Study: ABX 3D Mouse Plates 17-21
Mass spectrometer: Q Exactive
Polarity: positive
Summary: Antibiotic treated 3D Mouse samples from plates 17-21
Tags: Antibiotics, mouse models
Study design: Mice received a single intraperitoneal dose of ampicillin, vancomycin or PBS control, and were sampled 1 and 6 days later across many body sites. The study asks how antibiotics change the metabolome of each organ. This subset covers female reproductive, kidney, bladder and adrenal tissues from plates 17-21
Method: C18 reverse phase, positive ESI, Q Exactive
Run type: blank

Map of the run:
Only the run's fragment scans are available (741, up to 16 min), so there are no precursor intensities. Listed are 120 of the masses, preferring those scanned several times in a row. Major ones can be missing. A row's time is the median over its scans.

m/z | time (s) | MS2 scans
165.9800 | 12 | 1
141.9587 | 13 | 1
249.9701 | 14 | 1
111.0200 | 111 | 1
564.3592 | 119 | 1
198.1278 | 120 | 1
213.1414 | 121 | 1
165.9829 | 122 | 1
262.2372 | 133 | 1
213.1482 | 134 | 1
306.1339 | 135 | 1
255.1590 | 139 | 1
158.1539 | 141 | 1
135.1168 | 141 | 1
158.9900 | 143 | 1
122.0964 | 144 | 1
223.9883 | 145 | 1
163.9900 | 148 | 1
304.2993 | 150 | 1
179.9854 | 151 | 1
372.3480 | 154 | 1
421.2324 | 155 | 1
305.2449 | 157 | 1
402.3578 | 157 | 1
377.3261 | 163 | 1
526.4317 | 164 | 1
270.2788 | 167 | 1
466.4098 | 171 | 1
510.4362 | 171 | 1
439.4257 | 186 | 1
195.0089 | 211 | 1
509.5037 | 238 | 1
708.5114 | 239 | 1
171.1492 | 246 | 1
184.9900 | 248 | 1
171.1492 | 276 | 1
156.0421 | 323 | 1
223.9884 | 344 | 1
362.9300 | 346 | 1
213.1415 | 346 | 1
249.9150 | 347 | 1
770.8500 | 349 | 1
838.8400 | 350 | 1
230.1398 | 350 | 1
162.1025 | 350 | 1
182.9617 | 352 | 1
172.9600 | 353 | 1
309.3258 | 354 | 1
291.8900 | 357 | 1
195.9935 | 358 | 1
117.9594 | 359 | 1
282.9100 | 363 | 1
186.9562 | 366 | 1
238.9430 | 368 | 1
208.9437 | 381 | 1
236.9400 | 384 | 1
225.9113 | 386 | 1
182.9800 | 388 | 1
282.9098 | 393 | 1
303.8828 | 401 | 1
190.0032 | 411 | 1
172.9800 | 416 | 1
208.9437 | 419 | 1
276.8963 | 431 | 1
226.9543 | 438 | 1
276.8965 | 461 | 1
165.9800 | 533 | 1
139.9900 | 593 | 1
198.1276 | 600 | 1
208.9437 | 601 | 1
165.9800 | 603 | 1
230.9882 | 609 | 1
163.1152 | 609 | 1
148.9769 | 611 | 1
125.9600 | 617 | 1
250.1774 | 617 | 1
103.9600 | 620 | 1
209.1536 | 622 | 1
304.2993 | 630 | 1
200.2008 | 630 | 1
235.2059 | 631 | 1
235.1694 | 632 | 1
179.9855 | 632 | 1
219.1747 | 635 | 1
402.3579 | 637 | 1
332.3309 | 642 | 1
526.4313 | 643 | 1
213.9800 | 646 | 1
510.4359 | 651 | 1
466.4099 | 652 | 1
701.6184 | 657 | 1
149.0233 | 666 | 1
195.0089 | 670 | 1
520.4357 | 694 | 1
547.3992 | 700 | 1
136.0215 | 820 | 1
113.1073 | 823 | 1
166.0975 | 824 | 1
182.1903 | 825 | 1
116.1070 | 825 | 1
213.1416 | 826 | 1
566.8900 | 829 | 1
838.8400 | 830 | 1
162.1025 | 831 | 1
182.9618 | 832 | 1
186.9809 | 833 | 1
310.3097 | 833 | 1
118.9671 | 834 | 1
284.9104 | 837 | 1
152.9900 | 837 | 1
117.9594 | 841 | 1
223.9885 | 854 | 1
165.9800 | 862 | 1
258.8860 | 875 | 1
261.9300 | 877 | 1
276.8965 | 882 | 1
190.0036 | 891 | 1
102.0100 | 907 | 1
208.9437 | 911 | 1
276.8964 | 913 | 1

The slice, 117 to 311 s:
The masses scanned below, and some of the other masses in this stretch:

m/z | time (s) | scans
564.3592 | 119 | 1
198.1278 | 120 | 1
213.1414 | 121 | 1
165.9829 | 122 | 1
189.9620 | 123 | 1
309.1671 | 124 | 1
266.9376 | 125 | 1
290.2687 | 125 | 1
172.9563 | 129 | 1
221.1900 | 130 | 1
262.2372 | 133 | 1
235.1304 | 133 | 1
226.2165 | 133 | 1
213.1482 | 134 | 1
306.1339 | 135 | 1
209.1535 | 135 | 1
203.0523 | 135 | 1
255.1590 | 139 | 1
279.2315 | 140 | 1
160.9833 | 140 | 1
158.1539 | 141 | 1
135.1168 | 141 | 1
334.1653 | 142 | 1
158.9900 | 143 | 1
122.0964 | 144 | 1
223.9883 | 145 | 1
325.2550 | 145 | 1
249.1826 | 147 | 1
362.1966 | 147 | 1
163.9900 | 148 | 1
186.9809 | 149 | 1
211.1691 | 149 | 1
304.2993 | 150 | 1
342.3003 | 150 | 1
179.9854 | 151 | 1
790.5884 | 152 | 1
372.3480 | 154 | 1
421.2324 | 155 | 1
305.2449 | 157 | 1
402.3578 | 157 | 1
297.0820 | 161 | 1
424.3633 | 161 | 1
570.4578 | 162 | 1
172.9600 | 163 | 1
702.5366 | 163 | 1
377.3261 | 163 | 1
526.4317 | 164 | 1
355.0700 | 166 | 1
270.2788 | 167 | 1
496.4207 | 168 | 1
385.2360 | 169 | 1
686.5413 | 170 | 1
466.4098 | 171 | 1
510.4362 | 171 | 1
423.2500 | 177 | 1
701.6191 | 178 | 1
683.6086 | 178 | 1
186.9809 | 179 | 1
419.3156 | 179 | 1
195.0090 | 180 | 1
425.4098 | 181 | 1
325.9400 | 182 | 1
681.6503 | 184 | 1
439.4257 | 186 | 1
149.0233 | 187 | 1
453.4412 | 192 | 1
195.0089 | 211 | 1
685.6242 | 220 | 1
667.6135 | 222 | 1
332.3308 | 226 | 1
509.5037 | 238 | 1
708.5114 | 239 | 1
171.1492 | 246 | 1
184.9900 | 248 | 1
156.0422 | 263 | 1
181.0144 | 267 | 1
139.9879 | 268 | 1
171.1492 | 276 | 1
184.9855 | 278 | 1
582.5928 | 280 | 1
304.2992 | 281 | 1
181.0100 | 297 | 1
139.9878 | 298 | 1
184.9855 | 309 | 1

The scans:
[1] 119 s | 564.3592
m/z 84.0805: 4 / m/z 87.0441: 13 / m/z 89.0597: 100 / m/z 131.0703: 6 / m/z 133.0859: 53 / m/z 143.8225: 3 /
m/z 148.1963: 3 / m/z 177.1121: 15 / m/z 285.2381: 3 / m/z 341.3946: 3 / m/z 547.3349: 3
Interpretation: [M+NH4]+ of C24H50O13. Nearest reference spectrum dodecaethylene glycol, OCCOCCOCCOCCOCCOCCOCCOCCOCCOCCOCCOCCO; the fit is partial, so an isomer is as likely.
Annotated peaks:
87.0441: C4H7O2+
89.0597: C4H9O2+
131.0703: C6H11O3+
133.0859: C6H13O3+
177.1121: C8H17O4+
547.3349: C24H51O13+ (NH3 lost)

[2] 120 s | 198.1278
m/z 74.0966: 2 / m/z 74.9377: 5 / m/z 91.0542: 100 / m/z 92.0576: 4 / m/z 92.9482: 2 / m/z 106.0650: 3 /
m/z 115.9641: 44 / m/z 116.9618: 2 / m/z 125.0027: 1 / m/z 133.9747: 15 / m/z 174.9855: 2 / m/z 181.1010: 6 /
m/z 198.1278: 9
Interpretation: Ion formula C14H16N+; adduct and structure open.
Annotated peaks:
91.0542: C7H7+
181.1010: C14H13+ (NH3 lost)
198.1278: precursor

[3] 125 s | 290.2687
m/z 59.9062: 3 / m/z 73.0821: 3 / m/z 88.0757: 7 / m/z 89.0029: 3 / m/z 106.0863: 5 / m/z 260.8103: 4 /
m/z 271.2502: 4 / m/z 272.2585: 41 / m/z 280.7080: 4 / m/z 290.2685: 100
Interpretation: Ion formula C16H36NO3+; adduct and structure open.
Annotated peaks:
88.0757: C4H10NO+
106.0863: C4H12NO2+
272.2585: C16H34NO2+ (H2O lost)
290.2685: precursor

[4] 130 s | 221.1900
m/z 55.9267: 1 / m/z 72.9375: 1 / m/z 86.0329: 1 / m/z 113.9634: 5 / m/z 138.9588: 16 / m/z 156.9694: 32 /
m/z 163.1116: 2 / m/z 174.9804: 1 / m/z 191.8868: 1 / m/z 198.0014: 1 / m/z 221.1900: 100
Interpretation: Reads as inorganic or metal-containing ion.

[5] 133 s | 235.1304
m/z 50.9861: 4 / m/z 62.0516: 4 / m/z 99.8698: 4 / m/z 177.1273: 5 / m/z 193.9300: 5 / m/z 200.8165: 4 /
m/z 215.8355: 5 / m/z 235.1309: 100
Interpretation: Ion formula probably C12H20NaO3+. This ion alone may not settle the call.

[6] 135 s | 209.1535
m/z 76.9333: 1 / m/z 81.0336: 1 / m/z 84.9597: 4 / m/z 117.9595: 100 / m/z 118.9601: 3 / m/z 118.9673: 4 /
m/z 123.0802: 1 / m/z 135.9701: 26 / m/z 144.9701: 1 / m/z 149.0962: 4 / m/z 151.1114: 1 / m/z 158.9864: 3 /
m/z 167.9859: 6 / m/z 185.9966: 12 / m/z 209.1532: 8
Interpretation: Ion formula probably C13H21O2+. This ion alone may not settle the call. Some main peaks are unassigned, so the spectrum may be mixed.

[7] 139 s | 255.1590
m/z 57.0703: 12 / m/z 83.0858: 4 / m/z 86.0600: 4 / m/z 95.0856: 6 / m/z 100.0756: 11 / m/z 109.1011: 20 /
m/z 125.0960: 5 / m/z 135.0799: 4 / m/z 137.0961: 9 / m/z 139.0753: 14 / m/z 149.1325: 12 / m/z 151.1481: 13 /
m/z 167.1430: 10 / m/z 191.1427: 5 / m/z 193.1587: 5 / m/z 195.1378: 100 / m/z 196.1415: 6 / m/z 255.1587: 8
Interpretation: Ion formula C14H23O4+; adduct and structure open.
Annotated peaks:
57.0703: C4H9+
95.0856: C7H11+
109.1011: C8H13+
125.0960: C8H13O+
137.0961: C9H13O+
139.0753: C8H11O2+
149.1325: C11H17+
151.1481: C11H19+
167.1430: C11H19O+ (C3H4O3 lost)
191.1427: C13H19O+ (CH2O2 + H2O lost)
193.1587: C13H21O+ (CH2O3 lost)
195.1378: C12H19O2+ (C2H4O2 lost)
255.1587: precursor

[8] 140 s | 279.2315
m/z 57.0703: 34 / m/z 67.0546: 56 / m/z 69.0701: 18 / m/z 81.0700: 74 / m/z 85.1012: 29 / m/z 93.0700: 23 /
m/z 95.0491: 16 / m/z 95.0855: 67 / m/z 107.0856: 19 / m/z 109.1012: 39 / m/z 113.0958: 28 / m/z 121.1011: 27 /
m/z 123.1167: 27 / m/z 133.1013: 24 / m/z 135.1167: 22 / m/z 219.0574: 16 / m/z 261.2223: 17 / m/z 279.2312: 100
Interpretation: Ion formula C18H31O2+; adduct and structure open.
Annotated peaks:
57.0703: C4H9+
67.0546: C5H7+
69.0701: C5H9+
81.0700: C6H9+
85.1012: C6H13+
93.0700: C7H9+
95.0491: C6H7O+
95.0855: C7H11+
107.0856: C8H11+
109.1012: C8H13+
113.0958: C7H13O+
121.1011: C9H13+
123.1167: C9H15+
133.1013: C10H13+
135.1167: C10H15+
261.2223: C18H29O+ (H2O lost)
279.2312: precursor

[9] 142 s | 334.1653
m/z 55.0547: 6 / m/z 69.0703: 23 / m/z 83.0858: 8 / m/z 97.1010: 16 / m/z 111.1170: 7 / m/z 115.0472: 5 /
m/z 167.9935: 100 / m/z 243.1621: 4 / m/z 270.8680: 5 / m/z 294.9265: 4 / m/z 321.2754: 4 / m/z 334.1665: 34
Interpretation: C19H28NS2+; most likely C19H27NS2 as [M+H]+. No structure assigned.
Annotated peaks:
55.0547: C4H7+
69.0703: C5H9+
83.0858: C6H11+
97.1010: C7H13+
111.1170: C8H15+
167.9935: C7H6NS2+
334.1665: precursor

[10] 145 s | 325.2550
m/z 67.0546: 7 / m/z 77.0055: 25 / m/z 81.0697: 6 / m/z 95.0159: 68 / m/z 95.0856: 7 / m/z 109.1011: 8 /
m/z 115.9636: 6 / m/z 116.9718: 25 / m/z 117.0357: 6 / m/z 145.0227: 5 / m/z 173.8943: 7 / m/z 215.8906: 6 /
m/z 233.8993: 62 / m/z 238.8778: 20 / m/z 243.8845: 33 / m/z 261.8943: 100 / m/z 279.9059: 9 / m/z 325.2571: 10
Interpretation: Not annotated.

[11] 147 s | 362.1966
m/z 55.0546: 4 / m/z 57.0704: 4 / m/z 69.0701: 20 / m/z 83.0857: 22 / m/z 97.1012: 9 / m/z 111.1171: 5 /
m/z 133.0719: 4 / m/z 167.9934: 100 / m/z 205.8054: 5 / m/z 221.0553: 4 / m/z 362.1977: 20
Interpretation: Tentative formulas, best first: C20H28NO5+, score 0.87. If C20H28NO5+: fragments: 111.1171 C8H15+, 97.1012 C7H13+, 83.0857 C6H11+, 69.0701 C5H9+, 57.0704 C4H9+.

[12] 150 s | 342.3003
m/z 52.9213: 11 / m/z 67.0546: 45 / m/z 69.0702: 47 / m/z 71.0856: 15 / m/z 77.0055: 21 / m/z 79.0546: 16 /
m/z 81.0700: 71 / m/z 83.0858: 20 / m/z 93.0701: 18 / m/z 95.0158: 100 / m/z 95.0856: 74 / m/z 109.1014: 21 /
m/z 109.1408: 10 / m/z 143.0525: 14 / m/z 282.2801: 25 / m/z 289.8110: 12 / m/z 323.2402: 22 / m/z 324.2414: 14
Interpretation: Ion formula C20H40NO3+; adduct and structure open.
Annotated peaks:
67.0546: C5H7+
69.0702: C5H9+
71.0856: C5H11+
79.0546: C6H7+
81.0700: C6H9+
83.0858: C6H11+
93.0701: C7H9+
95.0856: C7H11+
109.1014: C8H13+
282.2801: C18H36NO+ (C2H4O2 lost)

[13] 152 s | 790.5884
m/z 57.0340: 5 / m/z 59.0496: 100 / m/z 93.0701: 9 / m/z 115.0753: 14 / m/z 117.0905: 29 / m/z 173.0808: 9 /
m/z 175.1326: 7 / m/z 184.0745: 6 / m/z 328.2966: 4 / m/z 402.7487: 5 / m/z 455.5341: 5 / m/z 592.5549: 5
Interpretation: Likely CC(O)COC(C)COC(C)COC(C)COC(C)COC(C)COC(C)COC(C)COC(C)COC(C)COC(C)COC(C)COC(C)CO (C39H80O14, [M+NH4]+).
Ranked candidates for C39H80O14 [M+NH4]+:
CC(O)COC(C)COC(C)COC(C)COC(C)COC(C)COC(C)COC(C)COC(C)COC(C)COC(C)COC(C)COC(C)CO (0.75)
not listed (0.25)
Annotated peaks:
57.0340: C3H5O+
59.0496: C3H7O+
93.0701: C7H9+
115.0753: C6H11O2+
117.0905: C6H13O2+
173.0808: C8H13O4+
175.1326: C9H19O3+

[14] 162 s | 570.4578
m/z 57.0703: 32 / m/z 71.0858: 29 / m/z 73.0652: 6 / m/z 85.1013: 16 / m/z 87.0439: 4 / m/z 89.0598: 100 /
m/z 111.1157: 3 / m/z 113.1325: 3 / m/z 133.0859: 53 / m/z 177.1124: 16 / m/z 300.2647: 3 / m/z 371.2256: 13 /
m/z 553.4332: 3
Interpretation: Tentatively CCCCCCCCCCCCCOCCOCCOCCOCCOCCOCCOCCOCCO or a related isomer (C29H60O9, [M+NH4]+).
Ranked candidates for C29H60O9 [M+NH4]+:
CCCCCCCCCCCCCOCCOCCOCCOCCOCCOCCOCCOCCO (0.41)
CC(C)CCCCCCCCCCOCCOCCOCCOCCOCCOCCOCCOCCO (0.10)
not listed (0.49)
Annotated peaks:
57.0703: C4H9+
71.0858: C5H11+
73.0652: C4H9O+
85.1013: C6H13+
89.0598: C4H9O2+
133.0859: C6H13O3+
177.1124: C8H17O4+

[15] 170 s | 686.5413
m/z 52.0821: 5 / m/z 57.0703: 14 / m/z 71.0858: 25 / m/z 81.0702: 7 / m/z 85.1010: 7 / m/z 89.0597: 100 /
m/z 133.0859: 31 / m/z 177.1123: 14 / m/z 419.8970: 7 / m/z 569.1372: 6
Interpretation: Tentatively CCCCCCCCCCCCCCCOCCOCCOCCOCCOCCOCCOCCOCCOCCOCCO or a related isomer (C35H72O11, [M+NH4]+).
Annotated peaks:
57.0703: C4H9+
71.0858: C5H11+
81.0702: C6H9+
85.1010: C6H13+
89.0597: C4H9O2+
133.0859: C6H13O3+
177.1123: C8H17O4+

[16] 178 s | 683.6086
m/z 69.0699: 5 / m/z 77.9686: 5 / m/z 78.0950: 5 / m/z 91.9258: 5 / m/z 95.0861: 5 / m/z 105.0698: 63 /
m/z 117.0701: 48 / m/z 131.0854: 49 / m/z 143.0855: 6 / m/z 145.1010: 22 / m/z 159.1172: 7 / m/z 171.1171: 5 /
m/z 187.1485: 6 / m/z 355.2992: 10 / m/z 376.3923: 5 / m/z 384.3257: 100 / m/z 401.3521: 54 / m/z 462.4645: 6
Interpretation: Tentative formulas, best first: C44H79N2O3+, score 0.66. The first would be C44H78N2O3 as [M+H]+. If C44H79N2O3+: peaks explained: 401.3521 C26H45N2O+, 384.3257 C26H42NO+, 376.3923 C26H50N+, 355.2992 C25H39O+, 187.1485 C14H19+, 171.1171 C13H15+, 159.1172 C12H15+, 145.1010 C11H13+, 143.0855 C11H11+, 131.0854 C10H11+, 117.0701 C9H9+, 105.0698 C8H9+, 95.0861 C7H11+, 69.0699 C5H9+.

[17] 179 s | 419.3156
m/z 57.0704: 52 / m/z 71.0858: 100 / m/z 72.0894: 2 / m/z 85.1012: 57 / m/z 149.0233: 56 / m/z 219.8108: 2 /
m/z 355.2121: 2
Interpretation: C26H43O4+; most likely C26H42O4 as [M+H]+. No structure assigned. Likely class: Benzene and substituted derivatives.
Annotated peaks:
57.0704: C4H9+
71.0858: C5H11+
85.1012: C6H13+
149.0233: C8H5O3+

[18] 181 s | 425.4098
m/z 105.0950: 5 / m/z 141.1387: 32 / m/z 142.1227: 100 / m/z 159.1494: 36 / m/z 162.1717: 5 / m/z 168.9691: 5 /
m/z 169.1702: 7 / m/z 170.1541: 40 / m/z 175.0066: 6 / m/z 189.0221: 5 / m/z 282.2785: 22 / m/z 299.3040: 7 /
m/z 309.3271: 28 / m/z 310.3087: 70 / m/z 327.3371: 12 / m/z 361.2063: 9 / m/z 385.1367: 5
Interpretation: C26H53N2O2+; most likely C26H52N2O2 as [M+H]+. No structure assigned.
Ranked candidates for C26H52N2O2 [M+H]+:
CCCCCCCCCCCCCCCCCC(=O)NCCNC(=O)CCCCC (in silico) (0.11)
not listed (0.89)
Annotated peaks:
141.1387: C8H17N2+
142.1227: C8H16NO+
159.1494: C8H19N2O+
169.1702: C10H21N2+
170.1541: C10H20NO+
282.2785: C18H36NO+
309.3271: C20H41N2+
327.3371: C20H43N2O+ (C6H10O lost)

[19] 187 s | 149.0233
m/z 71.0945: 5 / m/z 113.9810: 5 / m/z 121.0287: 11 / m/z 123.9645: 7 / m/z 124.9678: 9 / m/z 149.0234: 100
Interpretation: Ion formula C8H5O3+; adduct and structure open.

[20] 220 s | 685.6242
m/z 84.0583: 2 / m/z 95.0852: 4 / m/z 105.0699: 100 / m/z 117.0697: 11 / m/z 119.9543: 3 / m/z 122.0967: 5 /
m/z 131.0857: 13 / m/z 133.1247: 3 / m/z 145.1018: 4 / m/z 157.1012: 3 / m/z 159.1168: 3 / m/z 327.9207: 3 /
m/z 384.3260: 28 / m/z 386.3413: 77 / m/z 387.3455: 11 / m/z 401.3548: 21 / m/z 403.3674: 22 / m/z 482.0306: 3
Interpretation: C44H81N2O3+; most likely C44H80N2O3 as [M+H]+. No structure assigned. Likely class: Fatty Acyls.
Annotated peaks:
95.0852: C7H11+
105.0699: C8H9+
117.0697: C9H9+
122.0967: C8H12N+
131.0857: C10H11+
384.3260: C26H42NO+
386.3413: C26H44NO+
403.3674: C26H47N2O+

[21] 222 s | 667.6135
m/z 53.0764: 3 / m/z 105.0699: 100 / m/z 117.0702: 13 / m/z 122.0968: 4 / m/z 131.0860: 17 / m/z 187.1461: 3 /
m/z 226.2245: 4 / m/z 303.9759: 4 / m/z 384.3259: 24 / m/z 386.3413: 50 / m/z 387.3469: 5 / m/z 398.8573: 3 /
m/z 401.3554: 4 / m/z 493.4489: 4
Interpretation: Comes out with scan 20, and the two masses fit one molecule, C44H80N2O3, as [M+H]+ there and [M+H-H2O]+ here. That would make the ion C44H79N2O2+.
Ranked candidates for C44H78N2O2 [M+H]+:
CCCCCCCCC=CCCCCCCCC(=O)NCc1ccc(CNC(=O)CCCCCCCCCCCCCCCCC)cc1 (in silico) (0.10)
CCCCCCCCC=CCCCCCCCC(=O)NCc1cccc(CNC(=O)CCCCCCCCCCCCCCCCC)c1 (in silico) (0.04)
not listed (0.86)
Annotated peaks:
105.0699: C8H9+
117.0702: C9H9+
122.0968: C8H12N+
131.0860: C10H11+
384.3259: C26H42NO+
386.3413: C26H44NO+

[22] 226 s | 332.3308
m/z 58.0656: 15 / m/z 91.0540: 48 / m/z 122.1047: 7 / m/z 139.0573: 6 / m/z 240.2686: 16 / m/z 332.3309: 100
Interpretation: [M]+ of C23H42N; probably Benzyl-dimethyl-tetradecylammonium, CCCCCCCCCCCCCC[N+](C)(C)Cc1ccccc1 or a near isomer.
Annotated peaks:
58.0656: C3H8N+
91.0540: C7H7+
240.2686: C16H34N+ (C7H8 lost)
332.3309: precursor

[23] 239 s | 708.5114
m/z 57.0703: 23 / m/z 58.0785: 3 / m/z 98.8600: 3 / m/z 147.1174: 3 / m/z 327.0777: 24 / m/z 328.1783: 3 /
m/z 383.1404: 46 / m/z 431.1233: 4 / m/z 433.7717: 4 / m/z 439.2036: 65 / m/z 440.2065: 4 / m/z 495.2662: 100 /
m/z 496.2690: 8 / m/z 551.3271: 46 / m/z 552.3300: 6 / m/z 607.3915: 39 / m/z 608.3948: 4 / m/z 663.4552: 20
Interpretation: Precursor loses C2H7N to 663.4552. Tentative formulas, best first: C44H71NO4P+, score 0.13.

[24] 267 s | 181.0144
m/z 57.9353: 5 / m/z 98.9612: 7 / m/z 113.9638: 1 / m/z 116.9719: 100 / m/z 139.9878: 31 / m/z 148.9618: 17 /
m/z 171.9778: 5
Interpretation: Reads as inorganic or metal-containing ion.

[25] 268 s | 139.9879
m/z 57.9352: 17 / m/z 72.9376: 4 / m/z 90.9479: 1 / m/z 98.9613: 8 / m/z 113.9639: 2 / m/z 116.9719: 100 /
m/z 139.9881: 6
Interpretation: Reads as inorganic or metal-containing ion.

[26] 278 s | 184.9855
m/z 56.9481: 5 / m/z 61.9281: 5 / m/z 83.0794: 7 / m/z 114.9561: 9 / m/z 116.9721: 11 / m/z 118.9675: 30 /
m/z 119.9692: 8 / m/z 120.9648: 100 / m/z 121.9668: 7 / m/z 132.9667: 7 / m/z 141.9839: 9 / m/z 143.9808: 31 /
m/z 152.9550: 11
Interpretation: Reads as inorganic or metal-containing ion.

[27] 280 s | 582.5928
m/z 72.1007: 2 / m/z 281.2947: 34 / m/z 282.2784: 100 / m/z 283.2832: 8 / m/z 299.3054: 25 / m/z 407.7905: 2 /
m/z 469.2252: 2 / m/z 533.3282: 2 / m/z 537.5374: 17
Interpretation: Tentatively N-[2-(hexadecanoylamino)ethyl]octadecanamide, CCCCCCCCCCCCCCCCCC(=O)NCCNC(=O)CCCCCCCCCCCCCCC or a related isomer (C36H72N2O2, [M+NH4]+).
Ranked candidates for C36H72N2O2 [M+NH4]+:
N-[2-(hexadecanoylamino)ethyl]octadecanamide, CCCCCCCCCCCCCCCCCC(=O)NCCNC(=O)CCCCCCCCCCCCCCC (0.38)
not listed (0.62)
Annotated peaks:
281.2947: C18H37N2+
282.2784: C18H36NO+
299.3054: C18H39N2O+
537.5374: C34H69N2O2+ (C2H7N lost)

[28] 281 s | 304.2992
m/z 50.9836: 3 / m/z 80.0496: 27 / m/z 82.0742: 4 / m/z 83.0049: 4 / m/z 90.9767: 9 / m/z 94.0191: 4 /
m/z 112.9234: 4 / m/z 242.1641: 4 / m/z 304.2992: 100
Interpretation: Ion formula C21H38N+; adduct and structure open.

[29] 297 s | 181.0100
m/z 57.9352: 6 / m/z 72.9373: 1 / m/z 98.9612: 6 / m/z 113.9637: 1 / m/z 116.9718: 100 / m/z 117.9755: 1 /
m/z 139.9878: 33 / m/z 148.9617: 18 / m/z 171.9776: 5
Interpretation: Reads as inorganic or metal-containing ion.

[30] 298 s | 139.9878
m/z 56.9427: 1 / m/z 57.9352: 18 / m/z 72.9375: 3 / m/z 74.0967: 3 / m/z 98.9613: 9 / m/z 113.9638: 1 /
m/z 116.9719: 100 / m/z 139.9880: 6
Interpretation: Reads as inorganic or metal-containing ion. A better scan would help confirm this.

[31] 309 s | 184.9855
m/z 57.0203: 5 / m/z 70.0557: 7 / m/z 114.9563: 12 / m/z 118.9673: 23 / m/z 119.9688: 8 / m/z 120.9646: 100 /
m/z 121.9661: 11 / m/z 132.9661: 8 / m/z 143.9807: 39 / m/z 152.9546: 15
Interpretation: Reads as inorganic or metal-containing ion.

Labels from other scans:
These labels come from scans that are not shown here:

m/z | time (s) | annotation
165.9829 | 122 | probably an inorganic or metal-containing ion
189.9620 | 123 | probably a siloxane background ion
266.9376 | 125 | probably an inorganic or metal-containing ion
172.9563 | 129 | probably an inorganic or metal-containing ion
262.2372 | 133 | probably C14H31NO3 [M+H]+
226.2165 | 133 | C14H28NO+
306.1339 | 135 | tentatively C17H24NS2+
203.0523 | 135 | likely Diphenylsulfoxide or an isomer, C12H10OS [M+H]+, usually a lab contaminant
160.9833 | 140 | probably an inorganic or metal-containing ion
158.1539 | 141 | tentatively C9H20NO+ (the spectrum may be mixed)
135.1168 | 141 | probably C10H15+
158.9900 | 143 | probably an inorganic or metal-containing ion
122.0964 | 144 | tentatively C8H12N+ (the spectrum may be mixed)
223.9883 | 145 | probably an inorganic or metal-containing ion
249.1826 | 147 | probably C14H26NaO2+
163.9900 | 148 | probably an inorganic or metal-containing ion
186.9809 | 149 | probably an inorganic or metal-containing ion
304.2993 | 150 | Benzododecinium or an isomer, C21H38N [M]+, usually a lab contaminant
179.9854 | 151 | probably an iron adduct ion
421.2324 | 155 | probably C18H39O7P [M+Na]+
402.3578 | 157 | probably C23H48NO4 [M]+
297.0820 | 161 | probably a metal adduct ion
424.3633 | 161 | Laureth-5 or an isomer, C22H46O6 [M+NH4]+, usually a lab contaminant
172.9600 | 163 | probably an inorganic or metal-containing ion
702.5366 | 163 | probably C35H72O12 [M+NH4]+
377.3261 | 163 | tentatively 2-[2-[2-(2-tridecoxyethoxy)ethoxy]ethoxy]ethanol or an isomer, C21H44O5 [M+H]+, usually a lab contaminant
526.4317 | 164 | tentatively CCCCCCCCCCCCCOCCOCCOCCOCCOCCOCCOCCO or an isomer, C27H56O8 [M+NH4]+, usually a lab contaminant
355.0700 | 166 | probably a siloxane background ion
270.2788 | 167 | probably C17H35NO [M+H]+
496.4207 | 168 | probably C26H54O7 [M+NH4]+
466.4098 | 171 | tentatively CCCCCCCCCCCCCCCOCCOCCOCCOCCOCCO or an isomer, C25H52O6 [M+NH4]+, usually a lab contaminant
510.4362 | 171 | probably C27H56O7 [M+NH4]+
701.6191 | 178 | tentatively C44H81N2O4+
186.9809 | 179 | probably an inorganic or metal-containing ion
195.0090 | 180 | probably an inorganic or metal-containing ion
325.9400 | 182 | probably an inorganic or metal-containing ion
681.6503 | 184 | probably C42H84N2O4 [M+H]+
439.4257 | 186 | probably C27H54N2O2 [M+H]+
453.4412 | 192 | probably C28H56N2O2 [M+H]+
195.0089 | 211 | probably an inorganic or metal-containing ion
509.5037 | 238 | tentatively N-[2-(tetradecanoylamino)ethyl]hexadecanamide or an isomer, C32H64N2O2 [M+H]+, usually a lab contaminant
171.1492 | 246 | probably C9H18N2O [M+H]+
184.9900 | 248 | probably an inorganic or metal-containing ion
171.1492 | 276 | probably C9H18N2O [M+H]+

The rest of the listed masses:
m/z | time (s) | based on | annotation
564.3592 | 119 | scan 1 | tentatively dodecaethylene glycol or an isomer, C24H50O13 [M+NH4]+, usually a lab contaminant
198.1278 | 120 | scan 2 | C14H16N+
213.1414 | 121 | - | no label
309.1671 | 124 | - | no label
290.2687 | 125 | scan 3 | C16H36NO3+
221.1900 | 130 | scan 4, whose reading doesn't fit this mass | no label
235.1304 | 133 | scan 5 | tentatively C12H20NaO3+
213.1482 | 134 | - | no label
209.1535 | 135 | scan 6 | tentatively C13H21O2+ (the spectrum may be mixed)
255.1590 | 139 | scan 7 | C14H23O4+
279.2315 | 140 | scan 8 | C18H31O2+
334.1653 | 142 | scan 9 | probably C19H27NS2 [M+H]+
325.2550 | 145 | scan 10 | no label
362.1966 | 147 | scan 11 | no label
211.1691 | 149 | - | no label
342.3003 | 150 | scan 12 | C20H40NO3+
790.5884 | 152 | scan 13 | likely CC(O)COC(C)COC(C)COC(C)COC(C)COC(C)COC(C)COC(C)COC(C)COC(C)COC(C)COC(C)COC(C)CO, C39H80O14 [M+NH4]+, usually a lab contaminant
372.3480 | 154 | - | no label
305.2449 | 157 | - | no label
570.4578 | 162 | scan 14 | tentatively CCCCCCCCCCCCCOCCOCCOCCOCCOCCOCCOCCOCCO or an isomer, C29H60O9 [M+NH4]+, usually a lab contaminant
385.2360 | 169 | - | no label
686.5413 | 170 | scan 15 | tentatively CCCCCCCCCCCCCCCOCCOCCOCCOCCOCCOCCOCCOCCOCCOCCO or an isomer, C35H72O11 [M+NH4]+, usually a lab contaminant
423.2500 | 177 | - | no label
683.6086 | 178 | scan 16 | no label
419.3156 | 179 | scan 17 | probably C26H42O4 [M+H]+
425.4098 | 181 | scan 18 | probably C26H52N2O2 [M+H]+
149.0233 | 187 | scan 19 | probably C8H5O3+
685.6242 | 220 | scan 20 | probably C44H80N2O3 [M+H]+
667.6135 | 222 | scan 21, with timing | probably [M+H-H2O]+ of the molecule that gives 685.6242 (C44H80N2O3)
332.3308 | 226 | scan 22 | likely Benzyl-dimethyl-tetradecylammonium or an isomer, C23H42N [M]+, usually a lab contaminant
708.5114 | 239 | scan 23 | no label
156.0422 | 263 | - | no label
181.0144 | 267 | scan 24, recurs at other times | probably an inorganic or metal-containing ion (perhaps background, or a peak's tail)
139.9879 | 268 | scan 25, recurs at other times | probably an inorganic or metal-containing ion (perhaps background, or a peak's tail)
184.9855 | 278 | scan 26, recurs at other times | probably an inorganic or metal-containing ion (perhaps background, or a peak's tail)
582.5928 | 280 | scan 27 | tentatively N-[2-(hexadecanoylamino)ethyl]octadecanamide or an isomer, C36H72N2O2 [M+NH4]+, usually a lab contaminant
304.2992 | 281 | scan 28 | probably C21H38N+
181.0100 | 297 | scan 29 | probably an inorganic or metal-containing ion
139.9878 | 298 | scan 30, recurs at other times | probably an inorganic or metal-containing ion (perhaps background, or a peak's tail)
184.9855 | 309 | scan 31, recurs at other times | probably an inorganic or metal-containing ion (perhaps background, or a peak's tail)

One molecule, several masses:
- At 220 s, 2 masses probably come from one molecule, C44H80N2O3: 685.6242 [M+H]+ and 667.6135 [M+H-H2O]+.